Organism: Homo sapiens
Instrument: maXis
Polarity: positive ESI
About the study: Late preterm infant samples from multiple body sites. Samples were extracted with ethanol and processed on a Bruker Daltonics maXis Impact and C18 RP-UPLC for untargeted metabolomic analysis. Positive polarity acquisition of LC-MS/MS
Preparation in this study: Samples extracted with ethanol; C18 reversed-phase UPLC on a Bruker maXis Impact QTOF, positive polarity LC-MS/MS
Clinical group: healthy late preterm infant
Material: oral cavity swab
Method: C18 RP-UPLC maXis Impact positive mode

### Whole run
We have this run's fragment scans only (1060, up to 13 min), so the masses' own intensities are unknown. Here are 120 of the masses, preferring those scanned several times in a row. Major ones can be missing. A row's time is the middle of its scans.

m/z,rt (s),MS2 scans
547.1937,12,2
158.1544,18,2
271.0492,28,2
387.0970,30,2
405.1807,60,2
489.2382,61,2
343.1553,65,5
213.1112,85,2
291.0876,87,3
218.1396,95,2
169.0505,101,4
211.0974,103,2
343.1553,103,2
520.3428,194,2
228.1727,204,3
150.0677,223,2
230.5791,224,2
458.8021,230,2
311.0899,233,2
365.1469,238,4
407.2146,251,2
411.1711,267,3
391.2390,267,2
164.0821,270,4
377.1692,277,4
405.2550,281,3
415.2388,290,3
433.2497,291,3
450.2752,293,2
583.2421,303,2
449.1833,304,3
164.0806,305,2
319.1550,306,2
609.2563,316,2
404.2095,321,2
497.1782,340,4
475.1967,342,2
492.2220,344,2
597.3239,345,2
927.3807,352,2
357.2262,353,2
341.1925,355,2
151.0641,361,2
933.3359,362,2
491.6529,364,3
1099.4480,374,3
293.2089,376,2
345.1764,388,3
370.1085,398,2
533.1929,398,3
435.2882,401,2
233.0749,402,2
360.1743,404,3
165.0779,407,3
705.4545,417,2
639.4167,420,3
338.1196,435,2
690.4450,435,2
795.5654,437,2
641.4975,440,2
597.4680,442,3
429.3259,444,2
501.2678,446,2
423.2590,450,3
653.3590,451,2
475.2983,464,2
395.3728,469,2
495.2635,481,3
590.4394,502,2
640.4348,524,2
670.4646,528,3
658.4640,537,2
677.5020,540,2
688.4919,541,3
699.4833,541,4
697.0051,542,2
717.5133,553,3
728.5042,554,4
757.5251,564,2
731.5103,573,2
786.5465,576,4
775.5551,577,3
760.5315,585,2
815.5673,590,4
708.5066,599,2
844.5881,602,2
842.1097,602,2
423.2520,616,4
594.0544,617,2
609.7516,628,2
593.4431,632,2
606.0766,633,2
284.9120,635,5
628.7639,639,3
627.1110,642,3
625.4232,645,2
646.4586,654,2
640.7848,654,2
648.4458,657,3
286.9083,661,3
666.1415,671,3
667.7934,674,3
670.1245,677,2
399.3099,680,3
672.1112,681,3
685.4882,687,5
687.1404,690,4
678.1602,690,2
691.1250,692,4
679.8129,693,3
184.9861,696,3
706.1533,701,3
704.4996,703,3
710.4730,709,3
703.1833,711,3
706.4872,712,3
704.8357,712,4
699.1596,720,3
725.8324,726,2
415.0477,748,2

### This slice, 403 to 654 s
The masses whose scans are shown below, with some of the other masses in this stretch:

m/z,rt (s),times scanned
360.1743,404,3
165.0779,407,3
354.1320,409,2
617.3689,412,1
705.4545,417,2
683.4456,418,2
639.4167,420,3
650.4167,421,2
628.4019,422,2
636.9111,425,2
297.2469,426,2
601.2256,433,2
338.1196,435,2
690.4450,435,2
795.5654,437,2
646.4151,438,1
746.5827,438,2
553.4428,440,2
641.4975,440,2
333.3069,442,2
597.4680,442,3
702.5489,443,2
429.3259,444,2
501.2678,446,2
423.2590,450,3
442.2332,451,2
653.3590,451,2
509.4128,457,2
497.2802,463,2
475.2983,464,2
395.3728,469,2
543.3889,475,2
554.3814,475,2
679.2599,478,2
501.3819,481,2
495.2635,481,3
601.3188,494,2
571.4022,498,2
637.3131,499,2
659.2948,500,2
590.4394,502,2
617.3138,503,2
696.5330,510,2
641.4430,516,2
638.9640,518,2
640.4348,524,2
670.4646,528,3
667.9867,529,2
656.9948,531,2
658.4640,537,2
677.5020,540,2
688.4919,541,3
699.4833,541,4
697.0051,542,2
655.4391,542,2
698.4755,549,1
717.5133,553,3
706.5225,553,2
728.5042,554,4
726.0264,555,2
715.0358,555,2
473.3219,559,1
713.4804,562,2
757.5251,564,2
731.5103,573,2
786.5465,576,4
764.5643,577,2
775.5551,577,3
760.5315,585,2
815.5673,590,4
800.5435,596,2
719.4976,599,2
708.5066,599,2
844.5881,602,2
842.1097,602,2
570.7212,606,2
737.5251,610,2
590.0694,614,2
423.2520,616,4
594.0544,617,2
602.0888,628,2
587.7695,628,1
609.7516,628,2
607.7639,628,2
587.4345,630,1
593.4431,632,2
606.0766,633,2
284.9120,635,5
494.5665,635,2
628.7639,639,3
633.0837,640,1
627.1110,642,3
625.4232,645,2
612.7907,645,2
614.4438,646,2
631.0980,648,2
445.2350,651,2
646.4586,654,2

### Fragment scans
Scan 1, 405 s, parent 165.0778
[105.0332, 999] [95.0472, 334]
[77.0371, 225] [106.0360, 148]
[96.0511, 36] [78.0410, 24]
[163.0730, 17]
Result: Ranked ion formulas (unconfirmed): C7H9N4O+ 0.84.

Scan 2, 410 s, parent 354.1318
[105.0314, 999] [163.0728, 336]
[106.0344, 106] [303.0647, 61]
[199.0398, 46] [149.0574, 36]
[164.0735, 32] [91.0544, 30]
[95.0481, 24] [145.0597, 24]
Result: Composition C18H21NNaO5+; not identified further. Another ion of the same compound would help confirm this.
Annotated peaks: 105.0314 = C5H6NaO+; 163.0728 = C8H12NaO2+; 199.0398 = C12H7O3+

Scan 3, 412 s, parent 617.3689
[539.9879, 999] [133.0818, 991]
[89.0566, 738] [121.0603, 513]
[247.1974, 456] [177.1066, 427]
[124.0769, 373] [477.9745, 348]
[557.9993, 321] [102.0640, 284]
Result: Unassigned.

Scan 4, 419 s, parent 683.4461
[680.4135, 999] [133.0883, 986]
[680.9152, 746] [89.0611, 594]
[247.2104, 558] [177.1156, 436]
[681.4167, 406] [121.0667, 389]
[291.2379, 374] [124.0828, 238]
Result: Low-mass fragments fit 89.0611 C4H9O2+. Commonly read as 89.0611 (polyethylene glycol unit), though other structures fit.

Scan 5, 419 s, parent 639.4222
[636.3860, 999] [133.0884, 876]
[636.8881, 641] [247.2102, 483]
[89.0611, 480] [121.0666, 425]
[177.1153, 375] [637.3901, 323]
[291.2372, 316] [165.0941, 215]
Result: Low-mass fragments fit 89.0611 C4H9O2+. Commonly read as 89.0611 (polyethylene glycol unit), though other structures fit.

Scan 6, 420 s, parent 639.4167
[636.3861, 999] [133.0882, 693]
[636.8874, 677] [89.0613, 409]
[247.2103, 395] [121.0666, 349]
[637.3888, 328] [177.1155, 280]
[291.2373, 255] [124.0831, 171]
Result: Low-mass fragments fit 89.0613 C4H9O2+. Commonly read as 89.0613 (polyethylene glycol unit), though other structures fit.

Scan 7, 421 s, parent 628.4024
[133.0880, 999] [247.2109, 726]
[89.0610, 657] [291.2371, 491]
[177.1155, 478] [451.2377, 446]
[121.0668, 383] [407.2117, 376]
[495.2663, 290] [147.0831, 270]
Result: Low-mass fragments fit 89.0610 C4H9O2+. Commonly read as 89.0610 (polyethylene glycol unit), though other structures fit.

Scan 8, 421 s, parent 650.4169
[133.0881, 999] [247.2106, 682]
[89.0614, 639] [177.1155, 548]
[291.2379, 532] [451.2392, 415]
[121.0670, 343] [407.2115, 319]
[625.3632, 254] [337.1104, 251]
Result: Low-mass fragments fit 89.0614 C4H9O2+. Commonly read as 89.0614 (polyethylene glycol unit), though other structures fit.

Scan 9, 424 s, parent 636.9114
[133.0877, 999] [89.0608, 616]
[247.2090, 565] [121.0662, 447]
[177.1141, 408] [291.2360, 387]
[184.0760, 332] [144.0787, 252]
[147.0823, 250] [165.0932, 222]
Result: Low-mass fragments fit 89.0608 C4H9O2+. Commonly read as 89.0608 (polyethylene glycol unit), though other structures fit.

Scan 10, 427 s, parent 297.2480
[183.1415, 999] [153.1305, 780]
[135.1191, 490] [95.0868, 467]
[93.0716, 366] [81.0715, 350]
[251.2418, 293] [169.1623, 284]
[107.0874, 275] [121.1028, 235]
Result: Losses from the precursor: CH2O2 to 251.2418. Low-mass fragments fit 95.0868 C7H11+, 93.0716 C7H9+, 81.0715 C6H9+.

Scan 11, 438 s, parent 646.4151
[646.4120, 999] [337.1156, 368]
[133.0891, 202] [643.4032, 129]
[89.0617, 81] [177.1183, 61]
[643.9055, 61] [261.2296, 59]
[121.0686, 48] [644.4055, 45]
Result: Low-mass fragments fit 89.0617 C4H9O2+. Commonly read as 89.0617 (polyethylene glycol unit), though other structures fit.

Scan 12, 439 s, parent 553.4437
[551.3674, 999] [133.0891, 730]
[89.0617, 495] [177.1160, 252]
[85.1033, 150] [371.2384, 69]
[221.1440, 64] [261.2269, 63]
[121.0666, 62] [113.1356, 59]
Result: Ion formula probably C28H61N2O8+. Another ion of the same compound would help confirm this.
Annotated peaks: 121.0666 = C8H9O+; 371.2384 = C15H35N2O8+

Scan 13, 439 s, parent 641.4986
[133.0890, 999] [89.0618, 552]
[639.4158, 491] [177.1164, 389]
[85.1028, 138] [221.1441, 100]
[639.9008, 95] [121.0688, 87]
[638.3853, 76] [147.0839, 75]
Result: Low-mass fragments fit 89.0618 C4H9O2+, 85.1028 C6H13+. Commonly read as 89.0618 (polyethylene glycol unit), though other structures fit.

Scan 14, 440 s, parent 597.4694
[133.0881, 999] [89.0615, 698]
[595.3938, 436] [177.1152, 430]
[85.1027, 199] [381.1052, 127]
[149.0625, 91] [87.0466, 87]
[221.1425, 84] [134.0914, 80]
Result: Low-mass fragments fit 89.0615 C4H9O2+, 85.1027 C6H13+. Commonly read as 89.0615 (polyethylene glycol unit), though other structures fit.

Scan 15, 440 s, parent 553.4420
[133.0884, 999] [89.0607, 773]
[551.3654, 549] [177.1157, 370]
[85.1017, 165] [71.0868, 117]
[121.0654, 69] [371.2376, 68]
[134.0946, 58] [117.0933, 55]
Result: Composition C28H61N2O8+; not identified further. Another ion of the same compound would help confirm this.
Annotated peaks: 71.0868 = C5H11+; 85.1017 = C6H13+; 121.0654 = C8H9O+; 371.2376 = C15H35N2O8+

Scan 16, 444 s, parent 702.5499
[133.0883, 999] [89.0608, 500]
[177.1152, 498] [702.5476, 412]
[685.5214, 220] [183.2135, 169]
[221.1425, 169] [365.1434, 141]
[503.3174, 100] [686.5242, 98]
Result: Losses from the precursor: NH3 to 685.5214. Low-mass fragments fit 89.0608 C4H9O2+. Commonly read as 89.0608 (polyethylene glycol unit), though other structures fit.

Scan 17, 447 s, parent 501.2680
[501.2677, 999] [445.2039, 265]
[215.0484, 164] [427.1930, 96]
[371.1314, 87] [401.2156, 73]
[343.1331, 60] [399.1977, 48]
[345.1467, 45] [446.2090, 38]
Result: Losses from the precursor: C4H8 to 445.2039. Ranked ion formulas (unconfirmed): C28H38KN4O2+ 0.41.

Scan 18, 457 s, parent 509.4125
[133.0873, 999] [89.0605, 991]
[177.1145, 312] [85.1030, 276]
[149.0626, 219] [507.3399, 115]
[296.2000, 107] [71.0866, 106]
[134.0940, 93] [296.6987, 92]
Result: Low-mass fragments fit 89.0605 C4H9O2+, 85.1030 C6H13+, 71.0866 C5H11+. Commonly read as 89.0605 (polyethylene glycol unit), though other structures fit.

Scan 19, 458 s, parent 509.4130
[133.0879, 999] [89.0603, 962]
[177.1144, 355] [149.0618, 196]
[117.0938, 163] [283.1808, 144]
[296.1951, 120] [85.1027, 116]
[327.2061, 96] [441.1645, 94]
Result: Low-mass fragments fit 89.0603 C4H9O2+, 85.1027 C6H13+. Commonly read as 89.0603 (polyethylene glycol unit), though other structures fit.

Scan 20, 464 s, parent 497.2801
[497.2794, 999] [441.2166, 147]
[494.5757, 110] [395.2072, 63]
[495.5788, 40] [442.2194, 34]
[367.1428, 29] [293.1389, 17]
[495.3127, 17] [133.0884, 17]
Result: Losses from the precursor: C4H8 to 441.2166.

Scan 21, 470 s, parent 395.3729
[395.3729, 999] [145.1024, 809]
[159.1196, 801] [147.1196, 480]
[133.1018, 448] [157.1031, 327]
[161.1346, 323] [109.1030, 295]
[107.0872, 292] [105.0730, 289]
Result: Low-mass fragments fit 109.1030 C8H13+, 107.0872 C8H11+.

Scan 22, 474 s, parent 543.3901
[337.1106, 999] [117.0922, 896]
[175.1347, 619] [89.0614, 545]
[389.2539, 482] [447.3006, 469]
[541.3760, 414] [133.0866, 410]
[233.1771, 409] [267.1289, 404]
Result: Low-mass fragments fit 89.0614 C4H9O2+. Commonly read as 89.0614 (polyethylene glycol unit), though other structures fit.

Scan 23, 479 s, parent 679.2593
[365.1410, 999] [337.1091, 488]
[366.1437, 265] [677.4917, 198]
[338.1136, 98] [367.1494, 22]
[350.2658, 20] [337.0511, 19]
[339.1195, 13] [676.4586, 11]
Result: Ranked ion formulas (unconfirmed): C33H43O15+ 0.34; C31H44NaO15+ 0.09.

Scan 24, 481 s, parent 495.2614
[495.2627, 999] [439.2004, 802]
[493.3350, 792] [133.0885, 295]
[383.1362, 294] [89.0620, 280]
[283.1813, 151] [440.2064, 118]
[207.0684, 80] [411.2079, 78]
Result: Tentatively tris(4-tert-butylphenyl) phosphate, CC(C)(C)c1ccc(OP(=O)(Oc2ccc(C(C)(C)C)cc2)Oc2ccc(C(C)(C)C)cc2)cc1 (C30H39O4P, [M+H]+).

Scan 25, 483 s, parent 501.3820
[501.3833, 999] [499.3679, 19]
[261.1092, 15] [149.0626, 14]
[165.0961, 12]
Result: Ion formula probably C26H54NaO7+. Another ion of the same compound would help confirm this.

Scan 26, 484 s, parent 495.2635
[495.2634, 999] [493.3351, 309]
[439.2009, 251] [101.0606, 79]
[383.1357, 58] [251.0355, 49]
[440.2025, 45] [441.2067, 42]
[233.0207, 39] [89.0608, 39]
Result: Ion formula probably C30H40O4P+. This scan alone may not settle the call.

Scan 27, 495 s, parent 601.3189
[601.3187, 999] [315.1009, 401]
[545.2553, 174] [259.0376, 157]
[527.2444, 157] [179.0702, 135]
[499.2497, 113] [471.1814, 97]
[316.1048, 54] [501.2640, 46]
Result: C28H51NaO10P+; most likely C28H51O10P as [M+Na]+. No structure assigned. This scan alone may not settle the call.
Annotated peaks: 471.1814 = C20H33NaO9P+; 527.2444 = C24H41NaO9P+ (C4H10O lost); 545.2553 = C24H43NaO10P+ (C4H8 lost); 601.3187 = C28H51NaO10P+ precursor

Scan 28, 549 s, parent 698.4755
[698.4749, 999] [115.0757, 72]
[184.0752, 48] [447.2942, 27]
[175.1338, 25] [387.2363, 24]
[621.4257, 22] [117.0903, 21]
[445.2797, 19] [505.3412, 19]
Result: [M+H]+ of PC 30:4, C38H68NO8P (rule-based lipid annotation). Sum composition; the individual chains are not resolved.
Annotated peaks: 115.0757 = C6H11O2+; 117.0903 = C6H13O2+; 175.1338 = C9H19O3+; 621.4257 = C36H62O6P+ (C2H7NO2 lost); 698.4749 = C38H69NO8P+ precursor

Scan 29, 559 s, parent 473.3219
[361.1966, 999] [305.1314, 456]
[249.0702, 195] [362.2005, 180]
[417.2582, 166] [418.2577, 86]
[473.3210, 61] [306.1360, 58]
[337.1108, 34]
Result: C29H46O3P+; most likely C29H45O3P as [M+H]+. No structure assigned. Class: Benzene and substituted derivatives.
Annotated peaks: 305.1314 = C17H22O3P+; 361.1966 = C21H30O3P+; 417.2582 = C25H38O3P+ (C4H8 lost); 473.3210 = C29H46O3P+ precursor
Chance of each structure for C29H45O3P [M+H]+: CC(C)(C)c1ccc(OP(C)(=O)Oc2ccc(C(C)(C)C)cc2C(C)(C)C)c(C(C)(C)C)c1 25%; bis(2,4-ditert-butylphenyl) methyl phosphite, COP(Oc1ccc(C(C)(C)C)cc1C(C)(C)C)Oc1ccc(C(C)(C)C)cc1C(C)(C)C 14%; Cc1cc(C(C)(C)C)c(OP(O)Oc2ccc(C(C)(C)C)cc2C(C)(C)C)c(C(C)(C)C)c1 11%; none of these 50%

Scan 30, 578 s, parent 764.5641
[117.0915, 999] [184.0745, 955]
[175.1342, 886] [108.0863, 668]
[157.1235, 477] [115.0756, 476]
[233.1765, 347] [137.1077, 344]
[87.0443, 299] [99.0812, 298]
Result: ether phosphatidylcholine; PC O-36:6; C44H78NO7P; [M+H]+.
Annotated peaks: 87.0443 = C4H7O2+; 99.0812 = C6H11O+; 115.0756 = C6H11O2+; 117.0915 = C6H13O2+; 157.1235 = C9H17O2+; 175.1342 = C9H19O3+; 233.1765 = C12H25O4+

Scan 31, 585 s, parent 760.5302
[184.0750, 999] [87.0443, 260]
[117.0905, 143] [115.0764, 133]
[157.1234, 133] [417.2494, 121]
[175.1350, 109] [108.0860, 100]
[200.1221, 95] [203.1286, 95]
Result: Level 3: PC O-36:8 | C44H74NO7P | [M+H]+. Only the total of carbons and double bonds is known.
Annotated peaks: 87.0443 = C4H7O2+; 115.0764 = C6H11O2+; 117.0905 = C6H13O2+; 157.1234 = C9H17O2+; 175.1350 = C9H19O3+; 203.1286 = C10H19O4+

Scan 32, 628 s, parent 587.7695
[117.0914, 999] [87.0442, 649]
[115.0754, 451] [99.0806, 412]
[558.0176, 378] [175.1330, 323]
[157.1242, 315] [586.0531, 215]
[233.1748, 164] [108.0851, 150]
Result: Low-mass fragments fit 157.1242 C9H17O2+, 87.0442 C4H7O2+.

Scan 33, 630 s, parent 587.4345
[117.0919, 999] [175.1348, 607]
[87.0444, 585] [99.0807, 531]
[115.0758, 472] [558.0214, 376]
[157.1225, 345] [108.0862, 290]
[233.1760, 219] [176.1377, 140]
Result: Low-mass fragments fit 87.0444 C4H7O2+.

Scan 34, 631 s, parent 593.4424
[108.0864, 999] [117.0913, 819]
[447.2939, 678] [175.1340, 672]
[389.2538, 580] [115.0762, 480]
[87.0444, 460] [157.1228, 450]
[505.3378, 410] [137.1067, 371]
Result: Low-mass fragments fit 87.0444 C4H7O2+.

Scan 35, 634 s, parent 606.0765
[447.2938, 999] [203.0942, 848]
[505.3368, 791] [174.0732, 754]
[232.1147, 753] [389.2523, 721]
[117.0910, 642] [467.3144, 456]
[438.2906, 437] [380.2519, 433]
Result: No confident match or formula.

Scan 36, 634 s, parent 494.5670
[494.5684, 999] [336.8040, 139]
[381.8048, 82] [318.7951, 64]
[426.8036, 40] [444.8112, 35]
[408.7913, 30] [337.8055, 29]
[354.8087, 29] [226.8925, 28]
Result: Reads as inorganic or metal-containing ion.

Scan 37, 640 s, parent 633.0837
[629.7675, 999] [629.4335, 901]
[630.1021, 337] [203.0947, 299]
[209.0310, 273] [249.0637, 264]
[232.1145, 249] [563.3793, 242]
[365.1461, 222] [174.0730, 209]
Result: Unknown.

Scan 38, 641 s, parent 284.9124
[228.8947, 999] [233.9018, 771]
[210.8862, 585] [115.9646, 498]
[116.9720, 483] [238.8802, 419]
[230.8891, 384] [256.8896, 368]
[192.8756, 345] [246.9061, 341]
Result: Reads as inorganic or metal-containing ion.

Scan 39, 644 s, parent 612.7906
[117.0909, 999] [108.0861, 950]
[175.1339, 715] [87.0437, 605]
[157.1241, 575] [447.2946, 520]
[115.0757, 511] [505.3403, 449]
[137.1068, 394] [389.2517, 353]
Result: Low-mass fragments fit 87.0437 C4H7O2+.

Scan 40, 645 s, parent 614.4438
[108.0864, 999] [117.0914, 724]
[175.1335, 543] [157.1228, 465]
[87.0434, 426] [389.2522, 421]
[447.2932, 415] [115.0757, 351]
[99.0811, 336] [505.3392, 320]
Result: Low-mass fragments fit 87.0434 C4H7O2+.

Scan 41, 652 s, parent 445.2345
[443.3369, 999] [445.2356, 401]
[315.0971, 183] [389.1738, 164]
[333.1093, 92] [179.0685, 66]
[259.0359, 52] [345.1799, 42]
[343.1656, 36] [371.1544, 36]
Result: Ion formula probably C20H39NaO7P+. Much of the strong signal is not assigned to this ion.

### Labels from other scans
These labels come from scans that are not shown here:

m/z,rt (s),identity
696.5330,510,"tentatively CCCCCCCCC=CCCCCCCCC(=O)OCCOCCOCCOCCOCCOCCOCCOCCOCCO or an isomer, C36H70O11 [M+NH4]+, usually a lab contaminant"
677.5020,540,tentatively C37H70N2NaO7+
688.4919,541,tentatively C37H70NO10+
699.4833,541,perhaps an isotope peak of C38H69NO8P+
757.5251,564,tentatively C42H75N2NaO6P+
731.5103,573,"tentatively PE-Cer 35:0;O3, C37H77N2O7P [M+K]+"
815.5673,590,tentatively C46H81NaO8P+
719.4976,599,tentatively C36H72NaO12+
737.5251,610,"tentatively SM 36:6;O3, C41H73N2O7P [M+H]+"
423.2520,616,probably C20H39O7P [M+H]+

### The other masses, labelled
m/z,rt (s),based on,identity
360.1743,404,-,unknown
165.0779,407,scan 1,unknown
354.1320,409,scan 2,probably C18H21NNaO5+
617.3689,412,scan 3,unknown
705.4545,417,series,"likely a PEG-type polymer or detergent, one of a series 44.026 Da apart in neutral mass"
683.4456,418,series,"likely a PEG-type polymer or detergent, one of a series 44.026 Da apart in neutral mass"
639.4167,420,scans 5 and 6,unknown
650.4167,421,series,"likely a PEG-type polymer or detergent, one of a series 44.026 Da apart in neutral mass"
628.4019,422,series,"likely a PEG-type polymer or detergent, one of a series 44.026 Da apart in neutral mass"
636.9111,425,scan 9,unknown
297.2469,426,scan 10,unknown
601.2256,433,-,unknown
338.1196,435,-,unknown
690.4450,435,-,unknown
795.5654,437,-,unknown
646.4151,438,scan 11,unknown
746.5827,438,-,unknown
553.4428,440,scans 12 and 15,tentatively C28H61N2O8+
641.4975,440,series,"likely a PEG-type polymer or detergent, one of a series 44.026 Da apart in neutral mass"
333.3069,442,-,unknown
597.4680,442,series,"likely a PEG-type polymer or detergent, one of a series 44.026 Da apart in neutral mass"
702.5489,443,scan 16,unknown
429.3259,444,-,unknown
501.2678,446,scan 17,unknown
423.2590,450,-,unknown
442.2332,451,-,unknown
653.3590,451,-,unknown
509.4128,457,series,"likely a PEG-type polymer or detergent, one of a series 44.026 Da apart in neutral mass"
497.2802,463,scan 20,unknown
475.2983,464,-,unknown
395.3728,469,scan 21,unknown
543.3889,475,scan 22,unknown
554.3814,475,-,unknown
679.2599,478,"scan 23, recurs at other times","unknown (perhaps background, or a peak's tail)"
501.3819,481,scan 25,tentatively C26H54NaO7+
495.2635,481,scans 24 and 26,"tentatively tris(4-tert-butylphenyl) phosphate, C30H39O4P [M+H]+, usually a lab contaminant"
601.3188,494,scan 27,probably C28H51O10P [M+Na]+
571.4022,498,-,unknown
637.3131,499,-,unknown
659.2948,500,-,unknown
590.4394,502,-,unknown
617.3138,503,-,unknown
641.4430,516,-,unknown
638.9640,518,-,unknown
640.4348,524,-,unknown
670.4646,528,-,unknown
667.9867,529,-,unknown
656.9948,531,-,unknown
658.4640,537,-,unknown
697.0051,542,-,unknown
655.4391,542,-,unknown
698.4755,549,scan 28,"PC 30:4, C38H68NO8P [M+H]+"
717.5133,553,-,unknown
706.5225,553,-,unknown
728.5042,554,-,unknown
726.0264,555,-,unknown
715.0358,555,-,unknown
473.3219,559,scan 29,probably C29H45O3P [M+H]+
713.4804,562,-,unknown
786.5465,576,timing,probably [M+Na]+ of the molecule that gives 764.5643 (PC O-36:6)
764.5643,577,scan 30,"PC O-36:6, C44H78NO7P [M+H]+"
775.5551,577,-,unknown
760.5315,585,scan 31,"PC O-36:8, C44H74NO7P [M+H]+"
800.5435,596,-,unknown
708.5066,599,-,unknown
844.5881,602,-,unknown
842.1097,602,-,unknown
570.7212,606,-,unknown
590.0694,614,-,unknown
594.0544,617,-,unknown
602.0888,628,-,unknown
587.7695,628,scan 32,unknown
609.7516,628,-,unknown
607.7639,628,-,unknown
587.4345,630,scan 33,unknown
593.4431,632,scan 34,unknown
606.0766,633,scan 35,unknown
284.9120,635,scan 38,probably an inorganic or metal-containing ion
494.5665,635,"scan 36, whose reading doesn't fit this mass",unknown
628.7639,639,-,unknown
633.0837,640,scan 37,unknown
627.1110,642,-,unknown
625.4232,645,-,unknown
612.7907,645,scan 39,unknown
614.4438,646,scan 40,unknown
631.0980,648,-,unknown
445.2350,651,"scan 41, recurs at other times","tentatively C20H39NaO7P+ (the spectrum may be mixed) (perhaps background, or a peak's tail)"
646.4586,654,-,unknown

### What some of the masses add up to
- At 577 s, 2 masses probably come from one molecule, PC O-36:6 (C44H78NO7P): 764.5643 [M+H]+ and 786.5465 [M+Na]+.